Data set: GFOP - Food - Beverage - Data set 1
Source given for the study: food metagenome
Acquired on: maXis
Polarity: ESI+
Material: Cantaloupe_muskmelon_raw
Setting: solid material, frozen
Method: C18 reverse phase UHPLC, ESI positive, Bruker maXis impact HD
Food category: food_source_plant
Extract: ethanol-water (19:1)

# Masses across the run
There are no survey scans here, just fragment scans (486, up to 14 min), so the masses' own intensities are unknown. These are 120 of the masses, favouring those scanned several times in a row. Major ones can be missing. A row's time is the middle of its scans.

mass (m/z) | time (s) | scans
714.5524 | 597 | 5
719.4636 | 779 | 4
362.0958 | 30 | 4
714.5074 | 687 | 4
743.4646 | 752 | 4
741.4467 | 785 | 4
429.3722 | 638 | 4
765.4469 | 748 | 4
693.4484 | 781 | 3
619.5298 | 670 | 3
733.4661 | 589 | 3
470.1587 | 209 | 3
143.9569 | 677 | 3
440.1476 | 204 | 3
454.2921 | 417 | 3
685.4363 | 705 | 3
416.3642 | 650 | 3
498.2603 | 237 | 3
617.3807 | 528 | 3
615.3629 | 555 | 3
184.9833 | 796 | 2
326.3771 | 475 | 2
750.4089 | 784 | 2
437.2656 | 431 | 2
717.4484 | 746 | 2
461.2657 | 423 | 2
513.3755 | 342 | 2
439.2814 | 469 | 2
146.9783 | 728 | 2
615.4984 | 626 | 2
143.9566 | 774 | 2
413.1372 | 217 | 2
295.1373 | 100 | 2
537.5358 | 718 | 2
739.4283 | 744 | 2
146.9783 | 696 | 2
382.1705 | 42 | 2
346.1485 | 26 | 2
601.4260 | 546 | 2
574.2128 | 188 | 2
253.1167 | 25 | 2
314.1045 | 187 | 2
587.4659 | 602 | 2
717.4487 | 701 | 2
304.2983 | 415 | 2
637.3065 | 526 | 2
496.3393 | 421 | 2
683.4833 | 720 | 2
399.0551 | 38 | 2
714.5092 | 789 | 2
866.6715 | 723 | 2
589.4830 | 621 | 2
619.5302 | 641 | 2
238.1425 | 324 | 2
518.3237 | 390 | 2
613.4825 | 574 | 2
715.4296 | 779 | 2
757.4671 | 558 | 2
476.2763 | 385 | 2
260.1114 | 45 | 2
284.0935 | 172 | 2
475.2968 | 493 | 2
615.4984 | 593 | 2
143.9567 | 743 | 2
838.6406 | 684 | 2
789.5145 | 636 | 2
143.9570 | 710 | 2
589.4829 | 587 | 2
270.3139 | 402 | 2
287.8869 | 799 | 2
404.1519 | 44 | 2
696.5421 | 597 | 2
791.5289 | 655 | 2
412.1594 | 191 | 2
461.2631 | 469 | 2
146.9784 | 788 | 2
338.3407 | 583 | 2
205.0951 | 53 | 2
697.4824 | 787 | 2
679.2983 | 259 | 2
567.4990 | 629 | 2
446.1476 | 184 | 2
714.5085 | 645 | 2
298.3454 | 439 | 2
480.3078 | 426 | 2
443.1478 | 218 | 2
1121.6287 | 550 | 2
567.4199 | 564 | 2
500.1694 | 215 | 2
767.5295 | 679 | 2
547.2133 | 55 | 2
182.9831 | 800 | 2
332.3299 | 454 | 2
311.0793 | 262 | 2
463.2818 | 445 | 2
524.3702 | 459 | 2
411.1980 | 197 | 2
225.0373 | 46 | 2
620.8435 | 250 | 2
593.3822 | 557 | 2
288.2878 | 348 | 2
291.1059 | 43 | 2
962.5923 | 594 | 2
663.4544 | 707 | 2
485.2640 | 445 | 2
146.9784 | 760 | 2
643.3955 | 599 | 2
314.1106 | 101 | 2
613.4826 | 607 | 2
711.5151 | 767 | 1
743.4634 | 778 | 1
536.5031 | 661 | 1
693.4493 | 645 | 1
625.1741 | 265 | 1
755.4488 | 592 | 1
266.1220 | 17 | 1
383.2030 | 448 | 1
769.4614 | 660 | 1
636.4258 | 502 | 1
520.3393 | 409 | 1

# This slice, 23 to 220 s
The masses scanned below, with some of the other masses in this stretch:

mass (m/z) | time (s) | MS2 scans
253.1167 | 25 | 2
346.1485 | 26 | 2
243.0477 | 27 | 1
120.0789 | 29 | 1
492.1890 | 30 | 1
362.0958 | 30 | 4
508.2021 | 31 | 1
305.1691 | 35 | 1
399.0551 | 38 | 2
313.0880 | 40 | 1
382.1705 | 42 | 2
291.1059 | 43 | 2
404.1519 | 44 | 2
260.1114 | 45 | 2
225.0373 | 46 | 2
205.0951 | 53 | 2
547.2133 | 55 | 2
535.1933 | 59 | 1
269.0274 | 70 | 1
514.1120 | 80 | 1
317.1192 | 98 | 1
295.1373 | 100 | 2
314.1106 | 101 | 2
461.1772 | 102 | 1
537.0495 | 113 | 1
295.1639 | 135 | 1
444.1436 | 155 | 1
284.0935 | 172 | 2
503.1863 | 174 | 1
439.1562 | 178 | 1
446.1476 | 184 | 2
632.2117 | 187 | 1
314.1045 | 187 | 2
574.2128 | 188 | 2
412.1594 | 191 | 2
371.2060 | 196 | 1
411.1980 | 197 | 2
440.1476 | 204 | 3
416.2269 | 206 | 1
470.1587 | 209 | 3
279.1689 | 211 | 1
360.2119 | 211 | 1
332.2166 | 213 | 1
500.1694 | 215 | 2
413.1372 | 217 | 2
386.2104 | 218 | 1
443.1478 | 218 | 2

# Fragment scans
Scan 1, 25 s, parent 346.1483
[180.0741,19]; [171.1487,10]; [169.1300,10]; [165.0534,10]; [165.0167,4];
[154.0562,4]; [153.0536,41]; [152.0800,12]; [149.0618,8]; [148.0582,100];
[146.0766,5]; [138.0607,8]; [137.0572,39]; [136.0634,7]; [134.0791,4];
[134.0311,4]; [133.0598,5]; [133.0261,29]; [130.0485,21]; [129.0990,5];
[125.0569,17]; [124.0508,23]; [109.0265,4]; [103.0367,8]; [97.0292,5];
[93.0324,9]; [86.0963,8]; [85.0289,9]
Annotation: Low-mass fragments fit 171.1487 C9H19N2O+, 130.0485 C5H8NO3+, 103.0367 C4H7O3+, 86.0963 C5H12N+.

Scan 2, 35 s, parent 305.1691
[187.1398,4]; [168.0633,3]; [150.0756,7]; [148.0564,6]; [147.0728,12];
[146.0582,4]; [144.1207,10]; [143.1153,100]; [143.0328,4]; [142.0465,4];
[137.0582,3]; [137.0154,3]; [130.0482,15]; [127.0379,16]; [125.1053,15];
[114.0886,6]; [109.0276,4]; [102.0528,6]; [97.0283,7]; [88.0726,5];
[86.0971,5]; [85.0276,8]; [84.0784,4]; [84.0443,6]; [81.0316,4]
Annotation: Tentative formulas, best first: C13H25N2O6+ 0.13. Neutral losses: C6H10O5 to 143.1153, C6H12O6 to 125.1053. Low-mass fragments fit 130.0482 C5H8NO3+, 102.0528 C4H8NO2+, 97.0283 C5H5O2+, 85.0276 C4H5O2+, 84.0443 C4H6NO+.

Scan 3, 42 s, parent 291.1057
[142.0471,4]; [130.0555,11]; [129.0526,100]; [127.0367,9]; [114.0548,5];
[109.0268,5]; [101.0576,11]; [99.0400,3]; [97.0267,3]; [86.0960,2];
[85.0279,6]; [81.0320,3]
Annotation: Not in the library, but it fragments like 2-(3-hydroxy-5-methoxyphenoxy)-6-(hydroxymethyl)oxane-3,4,5-triol (COc1cc(O)cc(OC2OC(CO)C(O)C(O)C2O)c1) offset by -12.0000 = -C. That gives C12H18O8 ([M+H]+). The link is tentative.

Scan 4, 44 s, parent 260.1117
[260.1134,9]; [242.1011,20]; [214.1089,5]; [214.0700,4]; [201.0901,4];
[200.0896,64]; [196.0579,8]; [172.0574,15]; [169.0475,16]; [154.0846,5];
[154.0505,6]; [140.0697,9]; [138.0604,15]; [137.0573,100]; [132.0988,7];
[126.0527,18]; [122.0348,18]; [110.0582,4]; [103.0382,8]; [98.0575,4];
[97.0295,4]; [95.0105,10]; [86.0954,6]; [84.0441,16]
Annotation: Ion C11H18NO6+; neutral C11H17NO6, RDBE 4; structure open.

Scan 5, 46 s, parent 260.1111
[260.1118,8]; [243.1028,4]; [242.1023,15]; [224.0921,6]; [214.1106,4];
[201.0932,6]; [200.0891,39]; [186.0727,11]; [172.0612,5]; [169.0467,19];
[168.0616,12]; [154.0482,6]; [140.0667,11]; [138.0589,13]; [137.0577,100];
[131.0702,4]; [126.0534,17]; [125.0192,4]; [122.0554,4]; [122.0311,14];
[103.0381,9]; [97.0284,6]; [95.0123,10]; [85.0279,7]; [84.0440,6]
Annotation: Tentative formulas, best first: C11H18NO6+ 0.86. Top candidate: [M+H]+ of C11H17NO6. Neutral losses: C2H4O2 to 200.0891, C3H9NO2 to 169.0467. Low-mass fragments fit 103.0381 C4H7O3+, 97.0284 C5H5O2+, 95.0123 C5H3O2+, 85.0279 C4H5O2+, 84.0440 C4H6NO+.

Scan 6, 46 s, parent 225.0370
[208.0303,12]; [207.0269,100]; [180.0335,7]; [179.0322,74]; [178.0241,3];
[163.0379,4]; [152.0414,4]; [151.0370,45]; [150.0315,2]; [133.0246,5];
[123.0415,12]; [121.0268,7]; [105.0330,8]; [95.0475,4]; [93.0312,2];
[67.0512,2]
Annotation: Likely formula C10H8O6 ([M+H]+, ion C10H9O6+). (p = 0.98)

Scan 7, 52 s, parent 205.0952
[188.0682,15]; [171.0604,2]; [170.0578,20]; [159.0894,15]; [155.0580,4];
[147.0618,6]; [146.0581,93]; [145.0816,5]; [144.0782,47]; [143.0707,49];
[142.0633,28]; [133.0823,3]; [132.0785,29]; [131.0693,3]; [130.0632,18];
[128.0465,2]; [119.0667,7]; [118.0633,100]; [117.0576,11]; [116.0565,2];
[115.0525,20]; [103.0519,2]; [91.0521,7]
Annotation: [M+H]+ of Tryptophan (C11H12N2O2); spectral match. NC(Cc1c[nH]c2ccccc12)C(=O)O Stereochemistry is not determined.

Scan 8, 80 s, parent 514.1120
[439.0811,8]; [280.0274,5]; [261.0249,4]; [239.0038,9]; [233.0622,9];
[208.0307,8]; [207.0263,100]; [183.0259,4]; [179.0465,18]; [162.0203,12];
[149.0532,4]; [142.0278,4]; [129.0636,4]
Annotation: Tentative composition C20H24N3O11S+. (p = 0.66)

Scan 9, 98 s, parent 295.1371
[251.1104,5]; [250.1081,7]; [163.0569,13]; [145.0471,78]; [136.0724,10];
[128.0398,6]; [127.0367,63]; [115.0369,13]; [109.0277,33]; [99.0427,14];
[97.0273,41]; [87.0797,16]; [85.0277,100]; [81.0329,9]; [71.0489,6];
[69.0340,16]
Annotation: Likely formula C12H22O8 ([M+H]+, ion C12H23O8+). (p = 0.98)

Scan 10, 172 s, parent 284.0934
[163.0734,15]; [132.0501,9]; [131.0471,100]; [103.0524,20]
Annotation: Ion formula C13H18NO4S+; adduct and structure open. (p = 1.00) Class: Carboxylic acids and derivatives.

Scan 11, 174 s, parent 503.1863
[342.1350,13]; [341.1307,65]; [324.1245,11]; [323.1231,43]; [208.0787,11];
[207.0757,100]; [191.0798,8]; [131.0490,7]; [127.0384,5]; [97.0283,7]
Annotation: Tentative formulas, best first: C21H31N2O12+ 0.30. Neutral losses: C6H10O5 to 341.1307, C6H12O6 to 323.1231. Low-mass fragments fit 97.0283 C5H5O2+.

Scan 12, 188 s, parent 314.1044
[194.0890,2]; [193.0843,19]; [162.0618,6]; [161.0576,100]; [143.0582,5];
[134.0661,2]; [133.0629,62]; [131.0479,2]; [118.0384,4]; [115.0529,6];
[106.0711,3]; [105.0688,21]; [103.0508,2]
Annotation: Ion formula C14H20NO5S+; adduct and structure open. (p = 0.99)

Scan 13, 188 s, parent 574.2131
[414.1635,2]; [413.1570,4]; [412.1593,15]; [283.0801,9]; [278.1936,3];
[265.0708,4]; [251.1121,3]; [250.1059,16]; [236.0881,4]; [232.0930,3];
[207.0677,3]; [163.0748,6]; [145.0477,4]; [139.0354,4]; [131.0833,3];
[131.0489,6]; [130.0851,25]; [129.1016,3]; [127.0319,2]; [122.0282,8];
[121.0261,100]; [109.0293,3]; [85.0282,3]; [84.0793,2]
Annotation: Likely formula C25H35NO14 ([M+H]+, ion C25H36NO14+). (p = 0.76)

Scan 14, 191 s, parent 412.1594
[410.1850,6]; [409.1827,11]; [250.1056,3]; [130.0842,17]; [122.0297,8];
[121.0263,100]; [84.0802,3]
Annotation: Tentative formulas, best first: C20H27KN3O4+ 0.57. Top candidate: [M+K]+ of C20H27N3O4.

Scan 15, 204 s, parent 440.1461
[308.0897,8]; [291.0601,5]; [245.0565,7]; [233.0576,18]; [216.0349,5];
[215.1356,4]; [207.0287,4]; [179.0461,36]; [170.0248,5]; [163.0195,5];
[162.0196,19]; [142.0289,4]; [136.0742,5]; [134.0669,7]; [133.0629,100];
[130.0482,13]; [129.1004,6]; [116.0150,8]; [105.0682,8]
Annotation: Likely formula C19H25N3O7S ([M+H]+, ion C19H26N3O7S+). (p = 0.98).
Possible structures for C19H25N3O7S [M+H]+ (probability):
  0.18 O=C(O)CNC(=O)C(CS)NC(=O)CCC(NCC=Cc1ccc(O)cc1)C(=O)O (in silico)
  0.13 NC(CCC(=O)NC(CSC(CC=O)c1ccccc1)C(=O)NCC(=O)O)C(=O)O
  0.09 NC(CCC(=O)NC(CSCC=Cc1ccc(O)cc1)C(=O)NCC(=O)O)C(=O)O
  0.60 not listed

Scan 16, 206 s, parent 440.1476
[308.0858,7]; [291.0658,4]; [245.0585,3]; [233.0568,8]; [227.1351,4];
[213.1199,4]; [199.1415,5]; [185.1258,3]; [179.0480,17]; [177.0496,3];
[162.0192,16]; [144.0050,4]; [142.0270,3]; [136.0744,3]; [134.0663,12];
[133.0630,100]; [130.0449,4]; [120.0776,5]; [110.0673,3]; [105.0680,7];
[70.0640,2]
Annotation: Likely formula C19H25N3O7S ([M+H]+, ion C19H26N3O7S+). (p = 0.97).
Possible structures for C19H25N3O7S [M+H]+ (probability):
  0.18 O=C(O)CNC(=O)C(CS)NC(=O)CCC(NCC=Cc1ccc(O)cc1)C(=O)O (in silico)
  0.13 NC(CCC(=O)NC(CSC(CC=O)c1ccccc1)C(=O)NCC(=O)O)C(=O)O
  0.09 NC(CCC(=O)NC(CSCC=Cc1ccc(O)cc1)C(=O)NCC(=O)O)C(=O)O
  0.60 not listed

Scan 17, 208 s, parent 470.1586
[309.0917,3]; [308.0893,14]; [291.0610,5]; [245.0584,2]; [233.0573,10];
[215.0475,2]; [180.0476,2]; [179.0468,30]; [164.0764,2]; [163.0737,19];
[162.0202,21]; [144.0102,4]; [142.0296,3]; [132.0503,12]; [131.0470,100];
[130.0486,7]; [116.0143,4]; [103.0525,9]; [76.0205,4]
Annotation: Likely formula C20H27N3O8S ([M+H]+, ion C20H28N3O8S+). (p = 0.98).
Possible structures for C20H27N3O8S [M+H]+ (probability):
  0.23 COc1cc(C=CCSCC(NC(=O)CCC(N)C(=O)O)C(=O)NCC(=O)O)ccc1O
  0.05 COc1cc(C=CCNC(CCC(=O)NC(CS)C(=O)NCC(=O)O)C(=O)O)ccc1O (in silico)
  0.72 not listed

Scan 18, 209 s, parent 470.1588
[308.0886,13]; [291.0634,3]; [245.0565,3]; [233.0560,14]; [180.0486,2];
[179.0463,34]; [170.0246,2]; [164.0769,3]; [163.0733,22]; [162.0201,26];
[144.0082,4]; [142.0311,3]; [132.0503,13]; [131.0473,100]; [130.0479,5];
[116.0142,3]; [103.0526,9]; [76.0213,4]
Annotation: Likely formula C20H27N3O8S ([M+H]+, ion C20H28N3O8S+). (p = 0.99).
Possible structures for C20H27N3O8S [M+H]+ (probability):
  0.23 COc1cc(C=CCSCC(NC(=O)CCC(N)C(=O)O)C(=O)NCC(=O)O)ccc1O
  0.05 COc1cc(C=CCNC(CCC(=O)NC(CS)C(=O)NCC(=O)O)C(=O)O)ccc1O (in silico)
  0.72 not listed

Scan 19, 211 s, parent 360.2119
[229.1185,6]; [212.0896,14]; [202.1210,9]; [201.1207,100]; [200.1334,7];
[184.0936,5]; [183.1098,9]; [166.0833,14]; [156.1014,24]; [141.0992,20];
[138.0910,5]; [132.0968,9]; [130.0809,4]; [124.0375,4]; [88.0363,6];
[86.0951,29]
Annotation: Likely formula C16H29N3O6 ([M+H]+, ion C16H30N3O6+). (p = 0.98). Class: Polypeptides.
Possible structures for C16H29N3O6 [M+H]+ (probability):
  0.11 Asp-Ile-Ile, CCC(C)C(NC(=O)C(NC(=O)C(N)CC(=O)O)C(C)CC)C(=O)O
  0.08 Asp-Leu-Ile, CCC(C)C(NC(=O)C(CC(C)C)NC(=O)C(N)CC(=O)O)C(=O)O
  0.07 Asp-Leu-Leu, CC(C)CC(NC(=O)C(CC(C)C)NC(=O)C(N)CC(=O)O)C(=O)O
  0.07 Asp-Ile-Leu, CCC(C)C(NC(=O)C(N)CC(=O)O)C(=O)NC(CC(C)C)C(=O)O
  0.67 not listed

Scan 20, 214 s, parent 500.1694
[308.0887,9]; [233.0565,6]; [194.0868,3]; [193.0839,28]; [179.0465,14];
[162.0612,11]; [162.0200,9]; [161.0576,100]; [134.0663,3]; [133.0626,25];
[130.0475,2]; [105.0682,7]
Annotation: Likely formula C21H29N3O9S ([M+H]+, ion C21H30N3O9S+). (p = 1.00).
Possible structures for C21H29N3O9S [M+H]+ (probability):
  0.43 S-sinapylglutathione, COc1cc(C=CCSCC(NC(=O)CCC(N)C(=O)O)C(=O)NCC(=O)O)cc(OC)c1O
  0.06 sinapyl-glutathione, COc1cc(C=CCNC(CCC(=O)NC(CS)C(=O)NCC(=O)O)C(=O)O)cc(OC)c1O
  0.51 not listed

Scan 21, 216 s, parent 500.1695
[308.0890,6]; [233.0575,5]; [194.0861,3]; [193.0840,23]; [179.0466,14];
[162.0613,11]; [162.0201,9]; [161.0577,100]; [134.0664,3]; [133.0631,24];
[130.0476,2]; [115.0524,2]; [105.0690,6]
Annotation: Likely formula C21H29N3O9S ([M+H]+, ion C21H30N3O9S+). (p = 0.99). Class: Carboxylic acids and derivatives.
Possible structures for C21H29N3O9S [M+H]+ (probability):
  0.43 S-sinapylglutathione, COc1cc(C=CCSCC(NC(=O)CCC(N)C(=O)O)C(=O)NCC(=O)O)cc(OC)c1O
  0.06 sinapyl-glutathione, COc1cc(C=CCNC(CCC(=O)NC(CS)C(=O)NCC(=O)O)C(=O)O)cc(OC)c1O
  0.51 not listed

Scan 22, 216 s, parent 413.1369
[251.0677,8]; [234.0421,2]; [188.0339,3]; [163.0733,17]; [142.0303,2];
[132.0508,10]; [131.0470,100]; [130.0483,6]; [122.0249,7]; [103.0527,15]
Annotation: Level 2: C18H24N2O7S | [M+H]+ | COc1cc(C=CCNC(CCC(=O)NC(CS)C(=O)O)C(=O)O)ccc1O

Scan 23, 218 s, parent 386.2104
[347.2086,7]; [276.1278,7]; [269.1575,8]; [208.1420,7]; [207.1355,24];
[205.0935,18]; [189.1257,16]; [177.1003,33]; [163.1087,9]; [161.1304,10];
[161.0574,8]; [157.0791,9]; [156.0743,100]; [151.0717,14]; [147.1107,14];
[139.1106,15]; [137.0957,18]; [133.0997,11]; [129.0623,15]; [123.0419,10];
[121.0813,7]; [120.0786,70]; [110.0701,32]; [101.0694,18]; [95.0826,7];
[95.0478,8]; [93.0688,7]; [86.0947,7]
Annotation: Tentative formulas, best first: C18H32N3O4S+ 0.15. Low-mass fragments fit 161.1304 C12H17+, 147.1107 C6H15N2O2+, 137.0957 C9H13O+, 133.0997 C10H13+, 101.0694 C4H9N2O+.

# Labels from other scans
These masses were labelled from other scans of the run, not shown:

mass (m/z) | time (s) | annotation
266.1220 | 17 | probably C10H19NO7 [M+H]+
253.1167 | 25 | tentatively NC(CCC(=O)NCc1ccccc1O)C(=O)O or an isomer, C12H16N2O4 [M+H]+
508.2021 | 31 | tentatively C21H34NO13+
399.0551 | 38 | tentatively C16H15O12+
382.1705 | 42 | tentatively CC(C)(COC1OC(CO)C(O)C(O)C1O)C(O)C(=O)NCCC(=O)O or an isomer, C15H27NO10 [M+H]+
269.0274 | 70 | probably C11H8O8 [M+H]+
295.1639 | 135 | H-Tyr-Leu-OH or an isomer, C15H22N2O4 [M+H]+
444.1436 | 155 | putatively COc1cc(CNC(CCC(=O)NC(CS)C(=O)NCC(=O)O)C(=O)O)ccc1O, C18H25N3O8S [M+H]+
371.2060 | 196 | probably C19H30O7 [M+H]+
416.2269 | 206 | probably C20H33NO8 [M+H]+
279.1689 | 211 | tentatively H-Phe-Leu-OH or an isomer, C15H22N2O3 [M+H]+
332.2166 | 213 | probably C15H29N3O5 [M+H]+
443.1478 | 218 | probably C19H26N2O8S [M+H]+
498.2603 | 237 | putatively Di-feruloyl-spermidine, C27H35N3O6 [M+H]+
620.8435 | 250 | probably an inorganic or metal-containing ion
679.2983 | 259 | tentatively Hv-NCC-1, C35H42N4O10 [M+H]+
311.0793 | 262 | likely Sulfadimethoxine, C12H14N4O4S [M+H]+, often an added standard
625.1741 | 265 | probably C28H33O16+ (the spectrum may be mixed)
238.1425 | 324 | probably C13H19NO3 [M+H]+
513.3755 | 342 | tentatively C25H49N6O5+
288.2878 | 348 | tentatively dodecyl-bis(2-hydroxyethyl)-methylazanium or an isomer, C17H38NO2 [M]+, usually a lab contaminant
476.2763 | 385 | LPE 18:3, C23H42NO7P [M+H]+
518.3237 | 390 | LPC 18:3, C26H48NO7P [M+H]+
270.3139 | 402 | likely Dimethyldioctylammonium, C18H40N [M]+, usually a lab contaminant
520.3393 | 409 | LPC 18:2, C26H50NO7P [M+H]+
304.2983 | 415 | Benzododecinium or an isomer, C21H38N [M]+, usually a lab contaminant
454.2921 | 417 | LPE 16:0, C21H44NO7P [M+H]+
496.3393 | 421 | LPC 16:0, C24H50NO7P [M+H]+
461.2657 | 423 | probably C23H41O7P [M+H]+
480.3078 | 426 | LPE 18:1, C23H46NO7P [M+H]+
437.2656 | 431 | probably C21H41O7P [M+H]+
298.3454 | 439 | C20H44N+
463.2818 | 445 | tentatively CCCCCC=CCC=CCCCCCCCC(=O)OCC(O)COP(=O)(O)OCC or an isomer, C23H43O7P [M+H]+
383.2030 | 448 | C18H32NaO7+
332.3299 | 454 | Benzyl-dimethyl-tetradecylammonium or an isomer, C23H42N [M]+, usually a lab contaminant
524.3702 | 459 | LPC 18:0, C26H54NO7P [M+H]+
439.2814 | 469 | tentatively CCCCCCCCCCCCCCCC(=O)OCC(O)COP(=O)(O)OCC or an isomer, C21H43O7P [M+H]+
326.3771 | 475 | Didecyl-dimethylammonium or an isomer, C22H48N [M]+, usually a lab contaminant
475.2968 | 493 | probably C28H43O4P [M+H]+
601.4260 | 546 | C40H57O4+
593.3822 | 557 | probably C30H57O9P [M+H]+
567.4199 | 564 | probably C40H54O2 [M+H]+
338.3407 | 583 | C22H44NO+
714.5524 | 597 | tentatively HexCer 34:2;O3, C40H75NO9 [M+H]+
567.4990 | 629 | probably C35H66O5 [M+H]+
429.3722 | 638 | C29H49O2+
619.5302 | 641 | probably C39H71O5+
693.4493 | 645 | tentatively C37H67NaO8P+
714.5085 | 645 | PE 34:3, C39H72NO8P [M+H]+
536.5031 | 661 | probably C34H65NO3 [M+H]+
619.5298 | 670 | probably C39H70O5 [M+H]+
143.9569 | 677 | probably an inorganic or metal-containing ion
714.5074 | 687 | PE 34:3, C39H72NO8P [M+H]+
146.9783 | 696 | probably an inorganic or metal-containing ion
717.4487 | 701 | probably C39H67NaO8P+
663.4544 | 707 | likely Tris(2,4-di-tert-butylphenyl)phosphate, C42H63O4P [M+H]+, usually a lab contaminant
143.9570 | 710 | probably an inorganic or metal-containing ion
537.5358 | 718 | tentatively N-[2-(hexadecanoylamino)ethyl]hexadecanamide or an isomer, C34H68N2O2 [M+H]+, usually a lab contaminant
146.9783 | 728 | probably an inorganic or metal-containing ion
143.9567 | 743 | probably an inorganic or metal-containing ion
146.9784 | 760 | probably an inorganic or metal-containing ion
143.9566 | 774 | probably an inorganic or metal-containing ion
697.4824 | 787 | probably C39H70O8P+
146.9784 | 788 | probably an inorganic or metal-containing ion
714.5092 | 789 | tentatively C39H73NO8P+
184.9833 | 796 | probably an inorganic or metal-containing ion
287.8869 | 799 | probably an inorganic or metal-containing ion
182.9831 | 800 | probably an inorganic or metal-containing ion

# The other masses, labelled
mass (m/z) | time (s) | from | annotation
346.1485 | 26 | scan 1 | unassigned
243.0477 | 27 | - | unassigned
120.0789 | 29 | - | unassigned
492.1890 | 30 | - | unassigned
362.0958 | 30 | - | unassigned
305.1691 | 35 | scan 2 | unassigned
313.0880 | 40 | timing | probably [M+Na]+ of the molecule that gives 291.1059 (C12H18O8)
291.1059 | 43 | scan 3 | probably C12H18O8 [M+H]+
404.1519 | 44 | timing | probably [M+Na]+ of the molecule that gives 382.1705 (C15H27NO10)
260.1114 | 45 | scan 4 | C11H18NO6+
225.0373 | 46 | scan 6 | probably C10H8O6 [M+H]+
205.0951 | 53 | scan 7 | putatively Tryptophan, C11H12N2O2 [M+H]+
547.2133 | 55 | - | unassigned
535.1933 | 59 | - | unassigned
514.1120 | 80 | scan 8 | tentatively C20H24N3O11S+
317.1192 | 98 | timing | probably [M+Na]+ of the molecule that gives 295.1373 (C12H22O8)
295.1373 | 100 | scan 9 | probably C12H22O8 [M+H]+
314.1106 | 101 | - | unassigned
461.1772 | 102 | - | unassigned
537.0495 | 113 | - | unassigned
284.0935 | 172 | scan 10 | C13H18NO4S+
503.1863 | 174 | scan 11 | unassigned
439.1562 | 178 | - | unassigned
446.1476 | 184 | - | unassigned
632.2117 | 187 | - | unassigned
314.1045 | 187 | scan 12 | C14H20NO5S+
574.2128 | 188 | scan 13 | probably C25H35NO14 [M+H]+
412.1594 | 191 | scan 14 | unassigned
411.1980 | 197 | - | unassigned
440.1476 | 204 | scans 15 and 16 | probably C19H25N3O7S [M+H]+
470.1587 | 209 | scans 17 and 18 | probably C20H27N3O8S [M+H]+
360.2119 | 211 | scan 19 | probably C16H29N3O6 [M+H]+
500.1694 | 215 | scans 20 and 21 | probably C21H29N3O9S [M+H]+
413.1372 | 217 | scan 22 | putatively COc1cc(C=CCNC(CCC(=O)NC(CS)C(=O)O)C(=O)O)ccc1O, C18H24N2O7S [M+H]+
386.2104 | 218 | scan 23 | unassigned
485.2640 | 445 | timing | probably [M+Na]+ of the molecule that gives 463.2818 (tentatively CCCCCC=CCC=CCCCCCCCC(=O)OCC(O)COP(=O)(O)OCC or an isomer)
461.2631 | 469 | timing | probably [M+Na]+ of the molecule that gives 439.2814 (tentatively CCCCCCCCCCCCCCCC(=O)OCC(O)COP(=O)(O)OCC or an isomer)
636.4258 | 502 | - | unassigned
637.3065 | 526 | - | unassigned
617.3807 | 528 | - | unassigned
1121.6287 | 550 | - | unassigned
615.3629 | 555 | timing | probably [M+Na]+ of the molecule that gives 593.3822 (C30H57O9P)
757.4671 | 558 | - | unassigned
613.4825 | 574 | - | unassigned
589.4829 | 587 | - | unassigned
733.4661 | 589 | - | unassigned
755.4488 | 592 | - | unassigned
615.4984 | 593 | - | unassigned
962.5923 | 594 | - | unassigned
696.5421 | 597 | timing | probably [M+H-H2O]+ of the molecule that gives 714.5524 (tentatively HexCer 34:2;O3)
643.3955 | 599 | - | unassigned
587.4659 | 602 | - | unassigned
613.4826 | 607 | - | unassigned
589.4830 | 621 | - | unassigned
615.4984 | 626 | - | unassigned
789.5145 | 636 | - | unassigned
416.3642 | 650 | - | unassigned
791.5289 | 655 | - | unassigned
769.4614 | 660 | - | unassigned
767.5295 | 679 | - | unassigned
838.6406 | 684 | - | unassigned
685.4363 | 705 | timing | probably [M+Na]+ of the molecule that gives 663.4544 (likely Tris(2,4-di-tert-butylphenyl)phosphate), usually a lab contaminant
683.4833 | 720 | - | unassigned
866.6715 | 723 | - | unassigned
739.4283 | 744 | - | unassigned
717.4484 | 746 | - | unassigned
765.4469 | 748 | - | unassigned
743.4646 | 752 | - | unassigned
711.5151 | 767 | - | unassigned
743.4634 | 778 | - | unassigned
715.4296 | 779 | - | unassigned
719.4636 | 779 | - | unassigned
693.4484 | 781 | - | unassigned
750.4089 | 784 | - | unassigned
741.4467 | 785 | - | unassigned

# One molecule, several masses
- At 42 s, 2 masses probably come from one molecule, tentatively CC(C)(COC1OC(CO)C(O)C(O)C1O)C(O)C(=O)NCCC(=O)O or an isomer (C15H27NO10): 382.1705 [M+H]+ and 404.1519 [M+Na]+.
- At 43 s, 2 masses probably come from one molecule, C12H18O8: 291.1059 [M+H]+ and 313.0880 [M+Na]+.
- At 100 s, 2 masses probably come from one molecule, C12H22O8: 295.1373 [M+H]+ and 317.1192 [M+Na]+.
- At 445 s, 2 masses probably come from one molecule, tentatively CCCCCC=CCC=CCCCCCCCC(=O)OCC(O)COP(=O)(O)OCC or an isomer (C23H43O7P): 463.2818 [M+H]+ and 485.2640 [M+Na]+.
- At 469 s, 2 masses probably come from one molecule, tentatively CCCCCCCCCCCCCCCC(=O)OCC(O)COP(=O)(O)OCC or an isomer (C21H43O7P): 439.2814 [M+H]+ and 461.2631 [M+Na]+.
- At 557 s, 2 masses probably come from one molecule, C30H57O9P: 593.3822 [M+H]+ and 615.3629 [M+Na]+.
- At 597 s, 2 masses probably come from one molecule, tentatively HexCer 34:2;O3 (C40H75NO9): 714.5524 [M+H]+ and 696.5421 [M+H-H2O]+.
- At 707 s, 2 masses probably come from one molecule, likely Tris(2,4-di-tert-butylphenyl)phosphate (C42H63O4P), usually a lab contaminant: 663.4544 [M+H]+ and 685.4363 [M+Na]+.